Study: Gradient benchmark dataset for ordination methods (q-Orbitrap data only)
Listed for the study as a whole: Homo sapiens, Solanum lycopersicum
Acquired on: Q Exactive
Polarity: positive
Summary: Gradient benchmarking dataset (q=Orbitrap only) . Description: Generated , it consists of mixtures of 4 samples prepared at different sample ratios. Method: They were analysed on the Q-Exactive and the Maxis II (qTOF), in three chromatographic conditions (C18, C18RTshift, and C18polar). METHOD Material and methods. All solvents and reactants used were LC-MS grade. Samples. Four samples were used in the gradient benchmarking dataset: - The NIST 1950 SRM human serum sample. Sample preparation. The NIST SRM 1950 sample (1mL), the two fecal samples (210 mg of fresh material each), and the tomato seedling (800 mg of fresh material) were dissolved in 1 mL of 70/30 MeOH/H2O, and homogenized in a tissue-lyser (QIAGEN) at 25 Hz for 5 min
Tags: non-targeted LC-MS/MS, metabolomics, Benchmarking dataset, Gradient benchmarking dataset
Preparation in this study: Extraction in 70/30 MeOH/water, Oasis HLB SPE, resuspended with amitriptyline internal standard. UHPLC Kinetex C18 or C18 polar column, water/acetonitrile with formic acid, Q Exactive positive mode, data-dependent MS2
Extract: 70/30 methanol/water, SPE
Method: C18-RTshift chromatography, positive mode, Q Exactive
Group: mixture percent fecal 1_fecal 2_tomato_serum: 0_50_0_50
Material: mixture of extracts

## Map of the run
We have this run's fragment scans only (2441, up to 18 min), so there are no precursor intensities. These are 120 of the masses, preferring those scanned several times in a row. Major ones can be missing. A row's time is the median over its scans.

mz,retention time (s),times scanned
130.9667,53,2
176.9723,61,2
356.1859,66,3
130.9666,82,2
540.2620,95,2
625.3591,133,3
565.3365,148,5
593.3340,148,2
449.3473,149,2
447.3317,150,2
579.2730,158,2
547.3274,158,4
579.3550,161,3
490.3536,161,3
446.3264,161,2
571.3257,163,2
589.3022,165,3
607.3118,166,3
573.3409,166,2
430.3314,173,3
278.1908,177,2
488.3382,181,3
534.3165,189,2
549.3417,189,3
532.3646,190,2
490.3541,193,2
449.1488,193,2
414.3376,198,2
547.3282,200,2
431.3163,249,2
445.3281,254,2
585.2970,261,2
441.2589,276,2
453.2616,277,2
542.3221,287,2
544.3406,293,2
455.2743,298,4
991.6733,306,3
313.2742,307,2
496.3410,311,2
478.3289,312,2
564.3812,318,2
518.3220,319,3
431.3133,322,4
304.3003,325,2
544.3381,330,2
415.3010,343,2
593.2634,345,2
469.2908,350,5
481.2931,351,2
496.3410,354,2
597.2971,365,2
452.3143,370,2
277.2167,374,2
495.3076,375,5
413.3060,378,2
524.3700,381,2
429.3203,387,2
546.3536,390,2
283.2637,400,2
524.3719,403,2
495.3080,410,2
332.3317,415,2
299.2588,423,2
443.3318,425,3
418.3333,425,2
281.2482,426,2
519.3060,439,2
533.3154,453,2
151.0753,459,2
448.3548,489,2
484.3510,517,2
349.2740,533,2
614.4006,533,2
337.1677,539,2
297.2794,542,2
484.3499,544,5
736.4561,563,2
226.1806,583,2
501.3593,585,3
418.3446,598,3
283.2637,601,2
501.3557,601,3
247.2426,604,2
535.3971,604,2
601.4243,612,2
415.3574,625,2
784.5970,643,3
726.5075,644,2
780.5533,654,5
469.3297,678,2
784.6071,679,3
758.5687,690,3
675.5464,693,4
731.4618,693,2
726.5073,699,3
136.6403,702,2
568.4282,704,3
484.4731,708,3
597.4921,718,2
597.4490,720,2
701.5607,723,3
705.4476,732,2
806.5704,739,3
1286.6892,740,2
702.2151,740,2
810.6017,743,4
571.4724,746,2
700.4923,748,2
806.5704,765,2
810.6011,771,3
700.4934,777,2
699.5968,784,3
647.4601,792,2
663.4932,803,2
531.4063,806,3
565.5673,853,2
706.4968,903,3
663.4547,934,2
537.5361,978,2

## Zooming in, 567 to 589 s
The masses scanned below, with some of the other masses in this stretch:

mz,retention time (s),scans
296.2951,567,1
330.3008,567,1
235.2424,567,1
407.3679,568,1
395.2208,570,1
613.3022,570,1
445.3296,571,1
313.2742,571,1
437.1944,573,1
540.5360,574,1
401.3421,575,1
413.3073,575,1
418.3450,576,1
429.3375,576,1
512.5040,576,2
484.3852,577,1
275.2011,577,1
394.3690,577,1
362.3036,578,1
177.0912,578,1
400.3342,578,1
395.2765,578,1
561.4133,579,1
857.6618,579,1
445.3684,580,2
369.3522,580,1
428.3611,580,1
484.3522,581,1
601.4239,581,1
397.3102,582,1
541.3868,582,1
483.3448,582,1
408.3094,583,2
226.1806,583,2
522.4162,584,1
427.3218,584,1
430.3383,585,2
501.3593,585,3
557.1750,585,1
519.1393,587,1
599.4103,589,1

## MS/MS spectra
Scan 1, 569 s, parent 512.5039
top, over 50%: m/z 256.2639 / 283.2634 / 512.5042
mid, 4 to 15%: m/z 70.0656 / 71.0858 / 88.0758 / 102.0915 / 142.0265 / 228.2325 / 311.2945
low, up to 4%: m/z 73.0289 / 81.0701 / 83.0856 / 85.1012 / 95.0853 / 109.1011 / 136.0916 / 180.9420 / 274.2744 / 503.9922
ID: The ion is C32H66NO3+. Estimated probability 0.99.
Peaks:
512.5042 C32H66NO3+ precursor
311.2945 C20H39O2+
283.2634 C18H35O2+
274.2744 C16H36NO2+
256.2639 C16H34NO+
228.2325 C14H30NO+
109.1011 C8H13+
102.0915 C5H12NO+
95.0853 C7H11+
88.0758 C4H10NO+
81.0701 C6H9+
71.0858 C5H11+
70.0656 C4H8N+

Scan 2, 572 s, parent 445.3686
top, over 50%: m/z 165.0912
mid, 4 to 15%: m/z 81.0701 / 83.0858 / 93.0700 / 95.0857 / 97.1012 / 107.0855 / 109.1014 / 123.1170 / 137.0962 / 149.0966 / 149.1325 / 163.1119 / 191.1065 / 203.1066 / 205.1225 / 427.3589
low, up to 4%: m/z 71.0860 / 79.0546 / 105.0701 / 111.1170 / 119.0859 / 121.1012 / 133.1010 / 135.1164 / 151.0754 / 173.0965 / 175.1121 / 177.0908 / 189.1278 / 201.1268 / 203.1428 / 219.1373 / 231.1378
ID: The ion is C29H49O3+. Estimated probability 1.00. Class: Prenol lipids.
Peaks:
427.3589 C29H47O2+
205.1225 C13H17O2+
203.1066 C13H15O2+
191.1065 C12H15O2+
165.0912 C10H13O2+
163.1119 C11H15O+
149.1325 C11H17+
149.0966 C10H13O+
137.0962 C9H13O+
123.1170 C9H15+
109.1014 C8H13+
107.0855 C8H11+
97.1012 C7H13+
95.0857 C7H11+
93.0700 C7H9+
83.0858 C6H11+
81.0701 C6H9+

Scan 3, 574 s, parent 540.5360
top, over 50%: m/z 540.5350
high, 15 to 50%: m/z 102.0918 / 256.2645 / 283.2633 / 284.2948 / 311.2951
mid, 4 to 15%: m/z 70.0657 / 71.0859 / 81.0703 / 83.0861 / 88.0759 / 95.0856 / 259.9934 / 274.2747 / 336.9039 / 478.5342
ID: The ion is C34H70NO3+. Estimated probability 0.99.
Peaks:
540.5350 C34H70NO3+ precursor
478.5342 C33H68N+
311.2951 C20H39O2+
284.2948 C18H38NO+
283.2633 C18H35O2+
274.2747 C16H36NO2+
256.2645 C16H34NO+
102.0918 C5H12NO+
95.0856 C7H11+
88.0759 C4H10NO+
83.0861 C6H11+
81.0703 C6H9+
71.0859 C5H11+
70.0657 C4H8N+

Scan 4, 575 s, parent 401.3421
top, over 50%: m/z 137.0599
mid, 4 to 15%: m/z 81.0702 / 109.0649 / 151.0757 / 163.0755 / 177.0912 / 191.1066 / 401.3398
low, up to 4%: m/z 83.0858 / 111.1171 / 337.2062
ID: The ion is C27H45O2+. Estimated probability 0.99. Class: Prenol lipids.
Peaks:
401.3398 C27H45O2+ precursor
191.1066 C12H15O2+
177.0912 C11H13O2+
163.0755 C10H11O2+
151.0757 C9H11O2+
137.0599 C8H9O2+
109.0649 C7H9O+
81.0702 C6H9+

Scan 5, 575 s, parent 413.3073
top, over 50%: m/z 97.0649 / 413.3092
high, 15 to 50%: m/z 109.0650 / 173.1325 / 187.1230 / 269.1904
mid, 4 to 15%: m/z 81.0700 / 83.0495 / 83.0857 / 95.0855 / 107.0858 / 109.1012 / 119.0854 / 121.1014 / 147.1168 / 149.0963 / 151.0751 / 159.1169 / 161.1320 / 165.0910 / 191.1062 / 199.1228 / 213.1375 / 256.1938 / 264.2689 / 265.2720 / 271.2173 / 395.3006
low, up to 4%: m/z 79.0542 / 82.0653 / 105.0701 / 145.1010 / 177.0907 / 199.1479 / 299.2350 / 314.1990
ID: Low-mass fragments fit 173.1325 C13H17+, 159.1169 C12H15+, 149.0963 C10H13O+, 147.1168 C11H15+, 145.1010 C11H13+, 119.0854 C9H11+, 109.1012 C8H13+, 109.0650 C7H9O+, 107.0858 C8H11+, 105.0701 C8H9+, 97.0649 C6H9O+, 95.0855 C7H11+, 83.0857 C6H11+, 83.0495 C5H7O+, 82.0653 C5H8N+, 81.0700 C6H9+, 79.0542 C6H7+. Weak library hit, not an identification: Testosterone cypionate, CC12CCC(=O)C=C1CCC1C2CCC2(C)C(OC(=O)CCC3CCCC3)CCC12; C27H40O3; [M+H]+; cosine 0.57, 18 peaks. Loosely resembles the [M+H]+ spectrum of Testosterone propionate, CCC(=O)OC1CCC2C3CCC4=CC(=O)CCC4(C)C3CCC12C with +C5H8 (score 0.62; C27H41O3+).

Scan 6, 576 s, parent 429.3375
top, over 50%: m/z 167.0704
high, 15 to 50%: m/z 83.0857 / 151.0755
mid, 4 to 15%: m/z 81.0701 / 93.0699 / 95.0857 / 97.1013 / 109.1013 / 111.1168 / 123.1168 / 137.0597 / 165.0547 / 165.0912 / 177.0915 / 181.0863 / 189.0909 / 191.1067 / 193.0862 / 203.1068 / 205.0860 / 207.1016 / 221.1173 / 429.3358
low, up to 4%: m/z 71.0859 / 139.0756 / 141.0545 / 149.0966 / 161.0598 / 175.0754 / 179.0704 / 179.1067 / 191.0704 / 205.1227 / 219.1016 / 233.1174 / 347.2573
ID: The ion is C28H45O3+. Estimated probability 0.99. Class: Prenol lipids.
Peaks:
429.3358 C28H45O3+ precursor
221.1173 C13H17O3+
207.1016 C12H15O3+
205.0860 C12H13O3+
203.1068 C13H15O2+
193.0862 C11H13O3+
191.1067 C12H15O2+
189.0909 C12H13O2+
181.0863 C10H13O3+
177.0915 C11H13O2+
167.0704 C9H11O3+
165.0912 C10H13O2+
165.0547 C9H9O3+
151.0755 C9H11O2+
137.0597 C8H9O2+
123.1168 C9H15+
111.1168 C8H15+
109.1013 C8H13+
97.1013 C7H13+
95.0857 C7H11+
93.0699 C7H9+
83.0857 C6H11+
81.0701 C6H9+

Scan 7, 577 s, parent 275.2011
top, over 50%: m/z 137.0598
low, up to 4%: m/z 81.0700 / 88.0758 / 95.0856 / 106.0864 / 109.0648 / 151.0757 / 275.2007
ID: C18H27O2+; most likely C18H26O2 as [M+H]+. No structure assigned. Estimated probability 0.77.
Peaks:
275.2007 C18H27O2+ precursor
137.0598 C8H9O2+

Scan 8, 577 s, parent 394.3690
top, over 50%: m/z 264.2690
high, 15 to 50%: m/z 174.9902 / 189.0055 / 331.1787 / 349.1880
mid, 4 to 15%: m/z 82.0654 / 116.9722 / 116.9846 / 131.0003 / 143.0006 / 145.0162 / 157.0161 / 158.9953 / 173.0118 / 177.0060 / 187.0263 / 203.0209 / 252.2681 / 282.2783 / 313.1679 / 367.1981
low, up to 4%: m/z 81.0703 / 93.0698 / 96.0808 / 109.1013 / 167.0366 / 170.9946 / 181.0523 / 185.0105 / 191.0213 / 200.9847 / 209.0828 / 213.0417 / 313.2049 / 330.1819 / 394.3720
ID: Tentative composition C25H48NO2+. Estimated probability 0.76.
Peaks:
394.3720 C25H48NO2+ precursor
264.2690 C18H34N+
252.2681 C17H34N+
82.0654 C5H8N+

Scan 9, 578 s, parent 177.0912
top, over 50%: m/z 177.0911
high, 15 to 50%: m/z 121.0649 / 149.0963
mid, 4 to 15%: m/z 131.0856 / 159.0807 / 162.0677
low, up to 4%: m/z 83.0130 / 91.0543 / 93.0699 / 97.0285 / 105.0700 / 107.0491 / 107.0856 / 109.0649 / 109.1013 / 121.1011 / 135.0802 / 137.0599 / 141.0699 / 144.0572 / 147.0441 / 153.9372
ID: The ion is C11H13O2+. Estimated probability 1.00.
Peaks:
177.0911 C11H13O2+ precursor
162.0677 C10H10O2+•
159.0807 C11H11O+
149.0963 C10H13O+
137.0599 C8H9O2+
131.0856 C10H11+
121.0649 C8H9O+
109.0649 C7H9O+
107.0491 C7H7O+
97.0285 C5H5O2+
93.0699 C7H9+
91.0543 C7H7+
83.0130 C4H3O2+

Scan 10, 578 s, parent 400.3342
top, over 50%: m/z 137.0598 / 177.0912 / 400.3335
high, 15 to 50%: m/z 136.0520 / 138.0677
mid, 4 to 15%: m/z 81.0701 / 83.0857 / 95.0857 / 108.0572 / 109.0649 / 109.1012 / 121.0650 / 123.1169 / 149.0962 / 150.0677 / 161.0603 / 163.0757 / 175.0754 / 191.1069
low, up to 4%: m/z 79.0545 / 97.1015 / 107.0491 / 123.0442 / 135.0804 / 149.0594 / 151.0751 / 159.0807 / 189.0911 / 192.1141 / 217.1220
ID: The ion is best explained as C27H44O2+.
Peaks:
400.3335 C27H44O2+ precursor
191.1069 C12H15O2+
177.0912 C11H13O2+
175.0754 C11H11O2+
163.0757 C10H11O2+
161.0603 C10H9O2+
151.0751 C9H11O2+
150.0677 C9H10O2+•
149.0962 C10H13O+
138.0677 C8H10O2+•
137.0598 C8H9O2+
136.0520 C8H8O2+•
123.1169 C9H15+
121.0650 C8H9O+
109.1012 C8H13+
109.0649 C7H9O+
95.0857 C7H11+
83.0857 C6H11+
81.0701 C6H9+

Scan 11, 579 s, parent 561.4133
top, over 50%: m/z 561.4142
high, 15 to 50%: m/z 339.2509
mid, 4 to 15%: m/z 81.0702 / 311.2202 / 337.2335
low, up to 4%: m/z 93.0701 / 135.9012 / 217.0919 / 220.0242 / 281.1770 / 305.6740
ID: Low-mass fragments fit 93.0701 C7H9+, 81.0702 C6H9+.

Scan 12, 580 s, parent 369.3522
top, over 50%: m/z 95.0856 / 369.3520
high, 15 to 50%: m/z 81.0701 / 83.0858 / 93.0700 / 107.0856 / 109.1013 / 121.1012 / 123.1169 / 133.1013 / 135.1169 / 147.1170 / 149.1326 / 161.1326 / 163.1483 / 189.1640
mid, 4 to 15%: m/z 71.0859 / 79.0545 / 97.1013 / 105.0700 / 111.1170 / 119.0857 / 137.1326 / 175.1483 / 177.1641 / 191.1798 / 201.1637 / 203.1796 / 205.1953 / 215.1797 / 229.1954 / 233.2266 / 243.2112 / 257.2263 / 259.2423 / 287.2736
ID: The ion is C27H45+. Estimated probability 1.00. Class: Steroids and steroid derivatives.
Peaks:
369.3520 C27H45+ precursor
287.2736 C21H35+
259.2423 C19H31+
257.2263 C19H29+
243.2112 C18H27+
233.2266 C17H29+
229.1954 C17H25+
215.1797 C16H23+
205.1953 C15H25+
203.1796 C15H23+
201.1637 C15H21+
191.1798 C14H23+
189.1640 C14H21+
177.1641 C13H21+
175.1483 C13H19+
163.1483 C12H19+
161.1326 C12H17+
149.1326 C11H17+
147.1170 C11H15+
137.1326 C10H17+
135.1169 C10H15+
133.1013 C10H13+
123.1169 C9H15+
119.0857 C9H11+
111.1170 C8H15+
109.1013 C8H13+
107.0856 C8H11+
105.0700 C8H9+
97.1013 C7H13+
95.0856 C7H11+
93.0700 C7H9+
83.0858 C6H11+
81.0701 C6H9+
79.0545 C6H7+
71.0859 C5H11+

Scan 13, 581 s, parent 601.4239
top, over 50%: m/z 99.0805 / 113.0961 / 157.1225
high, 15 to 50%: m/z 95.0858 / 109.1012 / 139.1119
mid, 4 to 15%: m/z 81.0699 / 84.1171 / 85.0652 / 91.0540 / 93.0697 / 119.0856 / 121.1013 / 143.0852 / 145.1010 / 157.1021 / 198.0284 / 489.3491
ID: Ranked ion formulas (unconfirmed): C33H62O7P+ 0.75; C38H58NaO4+ 0.08. If right, neutral C33H61O7P, [M+H]+. Assuming C33H62O7P+: peaks explained: 489.3491 C30H50O3P+, 157.1225 C9H17O2+, 157.1021 C12H13+, 145.1010 C11H13+, 143.0852 C11H11+, 139.1119 C9H15O+, 119.0856 C9H11+, 113.0961 C7H13O+, 109.1012 C8H13+, 99.0805 C6H11O+, 95.0858 C7H11+, 93.0697 C7H9+, 91.0540 C7H7+, 85.0652 C5H9O+, 81.0699 C6H9+.

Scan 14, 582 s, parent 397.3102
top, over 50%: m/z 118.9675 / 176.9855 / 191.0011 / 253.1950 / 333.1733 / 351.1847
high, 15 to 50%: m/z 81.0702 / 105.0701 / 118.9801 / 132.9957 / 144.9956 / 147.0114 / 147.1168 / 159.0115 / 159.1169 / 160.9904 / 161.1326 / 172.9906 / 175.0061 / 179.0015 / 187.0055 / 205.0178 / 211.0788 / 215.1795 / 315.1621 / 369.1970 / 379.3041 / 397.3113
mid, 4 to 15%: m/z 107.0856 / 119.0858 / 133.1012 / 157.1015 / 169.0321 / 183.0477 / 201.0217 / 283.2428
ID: Tentative composition C27H41O2+. A better scan would help confirm this. Much of the strong signal is not assigned to this ion.

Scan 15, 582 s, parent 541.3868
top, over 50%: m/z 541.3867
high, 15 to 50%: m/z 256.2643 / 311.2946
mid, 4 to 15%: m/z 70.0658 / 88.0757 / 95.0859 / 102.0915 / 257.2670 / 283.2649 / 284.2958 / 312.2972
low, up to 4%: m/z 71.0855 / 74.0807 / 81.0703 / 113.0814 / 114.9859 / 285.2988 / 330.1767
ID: Low-mass fragments fit 102.0915 C5H12NO+, 95.0859 C7H11+, 88.0757 C4H10NO+, 81.0703 C6H9+, 71.0855 C5H11+.

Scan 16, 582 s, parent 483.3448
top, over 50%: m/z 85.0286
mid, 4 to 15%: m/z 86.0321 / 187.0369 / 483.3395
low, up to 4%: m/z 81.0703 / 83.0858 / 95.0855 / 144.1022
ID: Low-mass fragments fit 85.0286 C4H5O2+. Ranked ion formulas (unconfirmed): C29H48NaO4+ 0.33.

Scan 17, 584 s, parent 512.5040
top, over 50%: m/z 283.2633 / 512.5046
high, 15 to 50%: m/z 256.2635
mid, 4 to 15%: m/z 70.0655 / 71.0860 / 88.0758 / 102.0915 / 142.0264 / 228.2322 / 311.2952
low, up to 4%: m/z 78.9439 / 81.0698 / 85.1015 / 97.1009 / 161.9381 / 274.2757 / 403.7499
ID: The ion is C32H66NO3+. Estimated probability 0.99.
Peaks:
512.5046 C32H66NO3+ precursor
311.2952 C20H39O2+
283.2633 C18H35O2+
256.2635 C16H34NO+
228.2322 C14H30NO+
102.0915 C5H12NO+
88.0758 C4H10NO+
85.1015 C6H13+
81.0698 C6H9+
71.0860 C5H11+
70.0655 C4H8N+

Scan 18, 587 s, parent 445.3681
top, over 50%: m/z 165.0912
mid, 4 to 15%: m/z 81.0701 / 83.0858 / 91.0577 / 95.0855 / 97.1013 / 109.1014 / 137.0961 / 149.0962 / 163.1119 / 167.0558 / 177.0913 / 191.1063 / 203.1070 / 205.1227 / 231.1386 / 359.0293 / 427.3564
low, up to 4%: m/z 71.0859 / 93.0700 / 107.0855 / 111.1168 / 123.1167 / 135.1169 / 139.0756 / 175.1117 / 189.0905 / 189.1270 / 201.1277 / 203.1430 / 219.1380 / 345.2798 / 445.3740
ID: The ion is C29H49O3+. Estimated probability 1.00. Class: Prenol lipids.
Peaks:
427.3564 C29H47O2+
231.1386 C15H19O2+
205.1227 C13H17O2+
203.1070 C13H15O2+
191.1063 C12H15O2+
177.0913 C11H13O2+
165.0912 C10H13O2+
163.1119 C11H15O+
149.0962 C10H13O+
137.0961 C9H13O+
109.1014 C8H13+
97.1013 C7H13+
95.0855 C7H11+
83.0858 C6H11+
81.0701 C6H9+

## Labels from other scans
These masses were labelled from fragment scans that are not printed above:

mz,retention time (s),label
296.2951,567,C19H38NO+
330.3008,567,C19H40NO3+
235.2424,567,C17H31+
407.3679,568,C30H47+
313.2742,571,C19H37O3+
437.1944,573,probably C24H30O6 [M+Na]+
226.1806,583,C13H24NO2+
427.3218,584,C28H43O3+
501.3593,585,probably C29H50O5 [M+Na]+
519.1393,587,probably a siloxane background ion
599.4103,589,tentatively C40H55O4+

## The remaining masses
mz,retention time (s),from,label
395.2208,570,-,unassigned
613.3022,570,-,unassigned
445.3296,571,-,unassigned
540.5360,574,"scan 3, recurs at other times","C34H70NO3+ (perhaps background, or a peak's tail)"
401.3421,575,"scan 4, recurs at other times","C27H45O2+ (perhaps background, or a peak's tail)"
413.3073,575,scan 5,unassigned
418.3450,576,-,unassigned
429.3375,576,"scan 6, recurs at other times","C28H45O3+ (perhaps background, or a peak's tail)"
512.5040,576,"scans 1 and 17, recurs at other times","C32H66NO3+ (perhaps background, or a peak's tail)"
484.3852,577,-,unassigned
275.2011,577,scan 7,probably C18H26O2 [M+H]+
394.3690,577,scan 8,tentatively C25H48NO2+
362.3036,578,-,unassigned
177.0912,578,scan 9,C11H13O2+
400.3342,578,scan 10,C27H44O2+
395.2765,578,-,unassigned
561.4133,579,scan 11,unassigned
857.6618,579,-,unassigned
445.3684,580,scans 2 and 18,C29H49O3+
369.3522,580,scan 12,C27H45+
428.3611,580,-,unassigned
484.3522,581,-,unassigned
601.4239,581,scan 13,unassigned
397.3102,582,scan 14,tentatively C27H41O2+ (the spectrum may be mixed)
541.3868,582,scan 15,unassigned
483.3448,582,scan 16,unassigned
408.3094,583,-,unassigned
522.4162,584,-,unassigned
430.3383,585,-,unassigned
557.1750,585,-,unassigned